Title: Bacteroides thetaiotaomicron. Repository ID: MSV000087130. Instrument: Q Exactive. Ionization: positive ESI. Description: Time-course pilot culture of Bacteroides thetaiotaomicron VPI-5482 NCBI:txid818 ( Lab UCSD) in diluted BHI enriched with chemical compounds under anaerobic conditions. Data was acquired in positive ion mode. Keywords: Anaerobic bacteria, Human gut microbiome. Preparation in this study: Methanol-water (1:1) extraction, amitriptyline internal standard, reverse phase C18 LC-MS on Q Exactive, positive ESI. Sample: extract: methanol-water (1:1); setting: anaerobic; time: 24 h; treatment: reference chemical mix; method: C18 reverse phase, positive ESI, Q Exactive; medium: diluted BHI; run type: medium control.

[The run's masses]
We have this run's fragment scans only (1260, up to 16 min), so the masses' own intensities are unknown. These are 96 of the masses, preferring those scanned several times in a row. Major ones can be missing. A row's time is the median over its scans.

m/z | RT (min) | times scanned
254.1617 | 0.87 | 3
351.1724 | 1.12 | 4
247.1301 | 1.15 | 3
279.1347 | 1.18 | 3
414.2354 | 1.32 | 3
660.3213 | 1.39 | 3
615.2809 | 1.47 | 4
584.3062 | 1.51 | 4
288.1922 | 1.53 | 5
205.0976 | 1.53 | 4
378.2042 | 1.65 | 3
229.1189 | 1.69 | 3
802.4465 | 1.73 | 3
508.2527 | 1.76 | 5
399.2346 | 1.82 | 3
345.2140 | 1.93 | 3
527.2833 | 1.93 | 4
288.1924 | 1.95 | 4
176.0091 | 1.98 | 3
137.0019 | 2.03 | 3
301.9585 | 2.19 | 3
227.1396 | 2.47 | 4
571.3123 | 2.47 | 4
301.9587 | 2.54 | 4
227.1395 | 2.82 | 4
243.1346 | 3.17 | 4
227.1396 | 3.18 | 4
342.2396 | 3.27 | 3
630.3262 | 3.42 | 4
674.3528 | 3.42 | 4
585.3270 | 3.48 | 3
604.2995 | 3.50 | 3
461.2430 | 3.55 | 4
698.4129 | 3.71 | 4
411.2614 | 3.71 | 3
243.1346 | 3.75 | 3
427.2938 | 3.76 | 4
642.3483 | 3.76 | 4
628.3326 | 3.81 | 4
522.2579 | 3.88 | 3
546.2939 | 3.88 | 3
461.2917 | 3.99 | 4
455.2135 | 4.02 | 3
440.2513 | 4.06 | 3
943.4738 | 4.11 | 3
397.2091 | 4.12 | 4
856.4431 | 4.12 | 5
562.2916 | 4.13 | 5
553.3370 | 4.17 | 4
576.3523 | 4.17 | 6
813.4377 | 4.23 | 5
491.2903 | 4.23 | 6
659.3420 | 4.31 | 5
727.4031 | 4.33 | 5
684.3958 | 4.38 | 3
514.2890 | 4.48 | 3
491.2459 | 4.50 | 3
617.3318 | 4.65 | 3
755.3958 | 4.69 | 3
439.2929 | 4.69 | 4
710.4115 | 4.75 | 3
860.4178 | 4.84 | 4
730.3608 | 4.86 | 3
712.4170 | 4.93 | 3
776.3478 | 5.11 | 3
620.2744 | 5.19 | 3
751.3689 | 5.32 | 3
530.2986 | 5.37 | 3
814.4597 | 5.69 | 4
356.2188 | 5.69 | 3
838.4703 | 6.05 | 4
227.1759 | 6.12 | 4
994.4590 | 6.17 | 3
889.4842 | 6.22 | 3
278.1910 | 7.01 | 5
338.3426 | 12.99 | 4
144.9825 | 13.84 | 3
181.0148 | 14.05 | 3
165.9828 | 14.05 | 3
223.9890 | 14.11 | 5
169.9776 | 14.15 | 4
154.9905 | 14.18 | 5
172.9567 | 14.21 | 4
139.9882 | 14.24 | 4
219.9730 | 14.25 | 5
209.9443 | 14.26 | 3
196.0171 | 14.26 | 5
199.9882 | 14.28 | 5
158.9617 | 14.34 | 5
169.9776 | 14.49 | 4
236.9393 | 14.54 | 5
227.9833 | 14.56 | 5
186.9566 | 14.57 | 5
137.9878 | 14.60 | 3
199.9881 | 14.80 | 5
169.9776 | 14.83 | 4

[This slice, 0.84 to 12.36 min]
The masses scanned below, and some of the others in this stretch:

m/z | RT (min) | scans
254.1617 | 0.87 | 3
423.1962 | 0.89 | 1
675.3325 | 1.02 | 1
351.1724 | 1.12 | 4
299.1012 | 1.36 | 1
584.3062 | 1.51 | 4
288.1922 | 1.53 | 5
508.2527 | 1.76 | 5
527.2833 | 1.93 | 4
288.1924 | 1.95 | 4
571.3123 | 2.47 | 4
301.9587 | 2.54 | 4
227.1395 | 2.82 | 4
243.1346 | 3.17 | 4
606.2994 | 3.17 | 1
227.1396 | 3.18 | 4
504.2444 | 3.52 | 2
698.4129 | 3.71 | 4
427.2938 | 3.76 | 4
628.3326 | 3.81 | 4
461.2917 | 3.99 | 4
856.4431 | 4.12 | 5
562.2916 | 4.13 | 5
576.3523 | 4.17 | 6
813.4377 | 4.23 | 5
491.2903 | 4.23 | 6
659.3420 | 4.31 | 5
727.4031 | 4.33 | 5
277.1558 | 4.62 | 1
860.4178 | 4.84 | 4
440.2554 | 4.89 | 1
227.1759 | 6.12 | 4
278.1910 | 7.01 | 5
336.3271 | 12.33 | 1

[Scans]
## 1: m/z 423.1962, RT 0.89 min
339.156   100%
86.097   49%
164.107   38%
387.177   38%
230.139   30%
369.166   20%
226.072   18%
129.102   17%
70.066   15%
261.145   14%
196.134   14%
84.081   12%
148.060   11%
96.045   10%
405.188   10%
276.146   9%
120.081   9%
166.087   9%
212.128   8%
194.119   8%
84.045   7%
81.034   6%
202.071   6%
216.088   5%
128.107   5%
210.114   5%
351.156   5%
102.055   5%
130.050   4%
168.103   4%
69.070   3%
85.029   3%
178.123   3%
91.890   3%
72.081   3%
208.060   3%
Ion C17H31N2O10+, likely [M+H]+ of C17H30N2O10; structure open. (p = 0.95). Class: Carboxylic acids and derivatives.
Candidates for C17H30N2O10 [M+H]+, with the chance of each: 14% N-Fructosyl isoleucylglutamate, CCC(C)C(NCC1(O)OCC(O)C(O)C1O)C(=O)NC(CCC(=O)O)C(=O)O; 10% CC(C)CC(NCC(=O)C(O)C(O)C(O)CO)C(=O)NC(CCC(=O)O)C(=O)O (in silico); 76% not listed
Annotated peaks: 70.066 C4H8N+; 81.034 C5H5O+; 84.045 C4H6NO+; 84.081 C5H10N+; 86.097 C5H12N+; 96.045 C5H6NO+; 102.055 C4H8NO2+; 120.081 C8H10N+; 128.107 C7H14NO+; 129.102 C6H13N2O+; 130.050 C5H8NO3+; 148.060 C5H10NO4+; 164.107 C10H14NO+; 166.087 C9H12NO2+; 168.103 C9H14NO2+; 194.119 C11H16NO2+; 196.134 C11H18NO2+; 202.071 C8H12NO5+; 210.114 C11H16NO3+; 212.128 C11H18NO3+; 216.088 C9H14NO5+; 226.072 C10H12NO5+; 230.139 C11H20NO4+; 261.145 C11H21N2O5+; 276.146 C12H22NO6+; 339.156 C16H23N2O6+; 351.156 C17H23N2O6+; 369.166 C17H25N2O7+ loss of 3 H2O; 387.177 C17H27N2O8+ loss of 2 H2O; 405.188 C17H29N2O9+ loss of H2O

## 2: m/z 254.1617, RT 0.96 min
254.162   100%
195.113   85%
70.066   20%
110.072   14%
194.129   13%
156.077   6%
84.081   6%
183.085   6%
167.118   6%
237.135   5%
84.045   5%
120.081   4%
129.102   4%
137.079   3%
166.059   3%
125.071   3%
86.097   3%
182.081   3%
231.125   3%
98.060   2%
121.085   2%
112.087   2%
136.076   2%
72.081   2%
The ion is C11H20N5O2+. (p = 1.00). Class: Carboxylic acids and derivatives.
Annotated peaks: 70.066 C4H8N+; 84.045 C4H6NO+; 84.081 C5H10N+; 110.072 C5H8N3+; 120.081 C8H10N+; 129.102 C6H13N2O+; 156.077 C6H10N3O2+ loss of C5H10N2; 167.118 C9H15N2O+ loss of C2H5N3O; 194.129 C10H16N3O+ loss of CH4N2O; 195.113 C10H15N2O2+ loss of CH5N3; 237.135 C11H17N4O2+ loss of NH3; 254.162 C11H20N5O2+ precursor

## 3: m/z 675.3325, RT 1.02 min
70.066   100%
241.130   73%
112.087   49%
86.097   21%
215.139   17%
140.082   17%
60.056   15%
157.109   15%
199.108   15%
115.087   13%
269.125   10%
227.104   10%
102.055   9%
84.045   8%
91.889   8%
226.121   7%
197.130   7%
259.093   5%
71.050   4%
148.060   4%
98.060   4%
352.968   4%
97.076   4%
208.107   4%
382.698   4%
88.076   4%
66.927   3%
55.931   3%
Ion C27H47N8O12+, likely [M+H]+ of C27H46N8O12; structure open. (p = 0.99). Class: Polypeptides.
Annotated peaks: 70.066 C4H8N+; 71.050 C4H7O+; 84.045 C4H6NO+; 86.097 C5H12N+; 102.055 C4H8NO2+; 112.087 C5H10N3+; 115.087 C5H11N2O+; 140.082 C6H10N3O+; 157.109 C6H13N4O+; 197.130 C10H17N2O2+; 199.108 C9H15N2O3+; 215.139 C10H19N2O3+; 227.104 C11H11N6+; 241.130 C10H17N4O3+; 259.093 C10H15N2O6+; 269.125 C11H17N4O4+

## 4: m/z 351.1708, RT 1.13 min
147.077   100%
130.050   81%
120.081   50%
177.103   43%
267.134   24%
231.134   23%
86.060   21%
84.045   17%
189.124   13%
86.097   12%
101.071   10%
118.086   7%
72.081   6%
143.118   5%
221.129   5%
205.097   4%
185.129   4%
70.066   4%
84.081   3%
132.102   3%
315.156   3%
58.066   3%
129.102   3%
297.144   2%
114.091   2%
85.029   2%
Formula only (level 4): C21H22N2O3, [M+H]+.
Annotated peaks: 72.081 C4H10N+; 84.045 C4H6NO+; 86.060 C4H8NO+; 86.097 C5H12N+; 101.071 C4H9N2O+; 118.086 C5H12NO2+; 120.081 C8H10N+; 130.050 C5H8NO3+; 143.118 C7H15N2O+; 147.077 C5H11N2O3+; 177.103 C10H13N2O+; 205.097 C11H13N2O2+; 221.129 C12H17N2O2+

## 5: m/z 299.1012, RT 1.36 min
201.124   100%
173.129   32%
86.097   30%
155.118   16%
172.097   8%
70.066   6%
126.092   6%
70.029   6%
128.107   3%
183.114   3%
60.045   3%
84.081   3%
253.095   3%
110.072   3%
Ion C9H20N2O7P+, likely [M+H]+ of C9H19N2O7P; structure open. (p = 0.99). Class: Carboxylic acids and derivatives.
Annotated peaks: 70.029 C3H4NO+; 70.066 C4H8N+; 86.097 C5H12N+; 126.092 C7H12NO+; 155.118 C8H15N2O+; 172.097 C8H14NO3+; 173.129 C8H17N2O2+; 201.124 C9H17N2O3+ loss of H3PO4

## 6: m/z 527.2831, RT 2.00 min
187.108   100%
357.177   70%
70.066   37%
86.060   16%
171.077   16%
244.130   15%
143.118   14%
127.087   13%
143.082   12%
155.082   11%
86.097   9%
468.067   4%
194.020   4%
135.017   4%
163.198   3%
Ion C23H39N6O8+, likely [M+H]+ of C23H38N6O8; structure open. (p = 0.97).
Candidates for C23H38N6O8 [M+H]+, with the chance of each: 8% CC(C)CC(NC(=O)CN)C(=O)N1CC(O)CC1C(=O)NCC(=O)N1CCCC1C(=O)NC(C)C(=O)O (in silico); 4% CCC(C)C(NC(=O)CN)C(=O)N1CC(O)CC1C(=O)NCC(=O)N1CCCC1C(=O)NC(C)C(=O)O (in silico); 88% not listed
Annotated peaks: 70.066 C4H8N+; 86.060 C4H8NO+; 86.097 C5H12N+; 127.087 C6H11N2O+; 143.082 C6H11N2O2+; 143.118 C7H15N2O+; 155.082 C7H11N2O2+; 171.077 C7H11N2O3+; 187.108 C8H15N2O3+; 244.130 C10H18N3O4+; 357.177 C15H25N4O6+

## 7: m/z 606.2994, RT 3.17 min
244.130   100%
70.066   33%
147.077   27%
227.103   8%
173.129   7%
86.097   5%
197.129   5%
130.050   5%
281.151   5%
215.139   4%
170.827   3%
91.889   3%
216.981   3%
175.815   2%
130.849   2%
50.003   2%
The ion is C25H44N5O12+. (p = 0.93).
Annotated peaks: 70.066 C4H8N+; 86.097 C5H12N+; 130.050 C5H8NO3+; 147.077 C5H11N2O3+; 173.129 C8H17N2O2+; 197.129 C10H17N2O2+; 227.103 C10H15N2O4+; 244.130 C10H18N3O4+; 281.151 C14H21N2O4+

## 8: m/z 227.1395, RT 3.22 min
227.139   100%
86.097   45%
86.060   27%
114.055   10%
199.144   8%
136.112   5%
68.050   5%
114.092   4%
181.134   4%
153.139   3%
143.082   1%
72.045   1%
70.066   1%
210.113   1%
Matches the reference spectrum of cyclo(L-Leu-L-4-Hyp). Formula C11H18N2O3, ion [M+H]+, structure CC(C)CC1NC(=O)C2CC(O)CN2C1=O. Stereochemistry is not determined. Class: Organic acids and derivatives / Carboxylic acids and derivatives.
Annotated peaks: 68.050 C4H6N+; 86.060 C4H8NO+; 86.097 C5H12N+; 114.055 C5H8NO2+; 114.092 C6H12NO+; 136.112 C9H14N+ loss of C2H5NO3; 143.082 C6H11N2O2+ loss of C5H8O; 153.139 C9H17N2+ loss of C2H2O3; 181.134 C10H17N2O+ loss of CH2O2; 199.144 C10H19N2O2+ loss of CO; 227.139 C11H19N2O3+ precursor

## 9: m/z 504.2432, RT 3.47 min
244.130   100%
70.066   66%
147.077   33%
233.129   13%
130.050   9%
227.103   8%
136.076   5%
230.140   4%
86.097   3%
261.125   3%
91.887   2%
The ion is C22H35N5NaO7+. Another ion of the same compound would help confirm this. (p = 0.93).
Annotated peaks: 70.066 C4H8N+; 130.050 C5H8NO3+; 136.076 C8H10NO+; 147.077 C5H11N2O3+; 227.103 C10H15N2O4+; 230.140 C12H16N5+; 233.129 C13H17N2O2+; 244.130 C10H18N3O4+

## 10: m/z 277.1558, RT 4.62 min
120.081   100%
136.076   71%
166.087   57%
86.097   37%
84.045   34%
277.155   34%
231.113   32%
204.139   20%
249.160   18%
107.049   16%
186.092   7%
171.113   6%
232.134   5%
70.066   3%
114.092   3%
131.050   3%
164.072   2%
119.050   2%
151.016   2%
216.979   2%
The ion is C15H21N2O3+. (p = 1.00). Class: Carboxylic acids and derivatives.
Candidates, with the chance of each: 22% Cyclo(Tyr-Leu), CC(C)CC1NC(=O)C(Cc2ccc(O)cc2)NC1=O as [M+H]+; 21% CCC(C)C1NC(=O)C(Cc2ccc(O)cc2)NC1=O as [M+H]+; 3% H-Leu-Tyr-OH, CC(C)CC(N)C(=O)NC(Cc1ccc(O)cc1)C(=O)O as [M+H-H2O]+; 54% not listed
Annotated peaks: 84.045 C4H6NO+; 86.097 C5H12N+; 107.049 C7H7O+; 120.081 C8H10N+; 136.076 C8H10NO+; 166.087 C9H12NO2+; 171.113 C8H15N2O2+; 186.092 C12H12NO+ loss of C3H9NO2; 204.139 C13H18NO+ loss of C2H3NO2; 231.113 C13H15N2O2+ loss of C2H6O; 232.134 C14H18NO2+ loss of CH3NO; 249.160 C14H21N2O2+ loss of CO; 277.155 C15H21N2O3+ precursor

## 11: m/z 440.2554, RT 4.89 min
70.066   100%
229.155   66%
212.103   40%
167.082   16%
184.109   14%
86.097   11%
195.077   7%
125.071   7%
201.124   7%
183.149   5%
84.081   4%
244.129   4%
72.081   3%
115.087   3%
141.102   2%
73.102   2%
C25H34N3O4+ fits the precursor's mass; [M+H]+ of C25H33N3O4. Structure not assigned.
Annotated peaks: 70.066 C4H8N+; 84.081 C5H10N+; 86.097 C5H12N+; 125.071 C6H9N2O+; 167.082 C8H11N2O2+; 183.149 C10H19N2O+; 184.109 C8H14N3O2+; 195.077 C9H11N2O3+; 201.124 C9H17N2O3+; 212.103 C9H14N3O3+; 229.155 C11H21N2O3+

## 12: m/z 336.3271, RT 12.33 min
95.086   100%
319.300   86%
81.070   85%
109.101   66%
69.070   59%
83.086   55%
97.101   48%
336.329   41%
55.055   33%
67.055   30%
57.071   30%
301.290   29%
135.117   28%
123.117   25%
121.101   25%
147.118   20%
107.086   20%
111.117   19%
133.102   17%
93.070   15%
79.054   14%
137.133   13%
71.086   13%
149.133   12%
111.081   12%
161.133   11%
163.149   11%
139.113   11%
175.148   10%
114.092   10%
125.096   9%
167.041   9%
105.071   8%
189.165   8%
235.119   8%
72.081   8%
The ion is C22H42NO+. (p = 0.99).
Annotated peaks: 55.055 C4H7+; 57.071 C4H9+; 67.055 C5H7+; 69.070 C5H9+; 71.086 C5H11+; 72.081 C4H10N+; 79.054 C6H7+; 81.070 C6H9+; 83.086 C6H11+; 93.070 C7H9+; 95.086 C7H11+; 97.101 C7H13+; 105.071 C8H9+; 107.086 C8H11+; 109.101 C8H13+; 111.081 C7H11O+; 111.117 C8H15+; 114.092 C6H12NO+; 121.101 C9H13+; 123.117 C9H15+; 125.096 C8H13O+; 133.102 C10H13+; 135.117 C10H15+; 137.133 C10H17+; 139.113 C9H15O+; 147.118 C11H15+; 149.133 C11H17+; 161.133 C12H17+; 163.149 C12H19+; 175.148 C13H19+; 301.290 C22H37+ loss of H2O + NH3; 319.300 C22H39O+ loss of NH3; 336.329 C22H42NO+ precursor

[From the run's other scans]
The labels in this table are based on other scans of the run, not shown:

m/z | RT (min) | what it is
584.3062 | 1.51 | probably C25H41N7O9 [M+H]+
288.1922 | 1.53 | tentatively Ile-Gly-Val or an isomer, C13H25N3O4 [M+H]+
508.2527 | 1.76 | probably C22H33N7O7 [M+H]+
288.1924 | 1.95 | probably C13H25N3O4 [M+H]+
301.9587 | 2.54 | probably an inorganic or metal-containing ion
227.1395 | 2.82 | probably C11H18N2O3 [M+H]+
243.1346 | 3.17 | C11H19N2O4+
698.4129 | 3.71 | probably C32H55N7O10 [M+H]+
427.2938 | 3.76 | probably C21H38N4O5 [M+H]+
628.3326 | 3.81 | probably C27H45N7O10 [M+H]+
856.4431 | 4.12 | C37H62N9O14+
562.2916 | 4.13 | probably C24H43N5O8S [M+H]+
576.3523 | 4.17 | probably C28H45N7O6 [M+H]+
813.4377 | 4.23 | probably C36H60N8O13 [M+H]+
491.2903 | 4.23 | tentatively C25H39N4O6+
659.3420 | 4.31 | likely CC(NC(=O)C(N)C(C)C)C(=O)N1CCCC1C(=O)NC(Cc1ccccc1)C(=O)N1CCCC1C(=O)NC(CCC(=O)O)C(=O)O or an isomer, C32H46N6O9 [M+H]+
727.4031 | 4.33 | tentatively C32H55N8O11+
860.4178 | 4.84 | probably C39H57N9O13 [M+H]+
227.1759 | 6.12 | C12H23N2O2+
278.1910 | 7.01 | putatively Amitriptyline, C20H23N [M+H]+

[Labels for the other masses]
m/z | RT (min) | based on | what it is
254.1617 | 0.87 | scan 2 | C11H20N5O2+
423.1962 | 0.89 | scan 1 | probably C17H30N2O10 [M+H]+
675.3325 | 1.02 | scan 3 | probably C27H46N8O12 [M+H]+
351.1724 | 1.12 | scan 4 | probably C21H22N2O3 [M+H]+
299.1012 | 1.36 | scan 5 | probably C9H19N2O7P [M+H]+
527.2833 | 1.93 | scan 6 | probably C23H38N6O8 [M+H]+
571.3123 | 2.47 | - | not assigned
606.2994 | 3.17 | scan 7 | C25H44N5O12+
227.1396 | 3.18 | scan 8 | putatively cyclo(L-Leu-L-4-Hyp) or an isomer, C11H18N2O3 [M+H]+
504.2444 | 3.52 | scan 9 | probably C22H35N5NaO7+
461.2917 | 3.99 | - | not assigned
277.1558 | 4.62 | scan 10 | C15H21N2O3+
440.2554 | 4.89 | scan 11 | probably C25H33N3O4 [M+H]+
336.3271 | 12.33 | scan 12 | C22H42NO+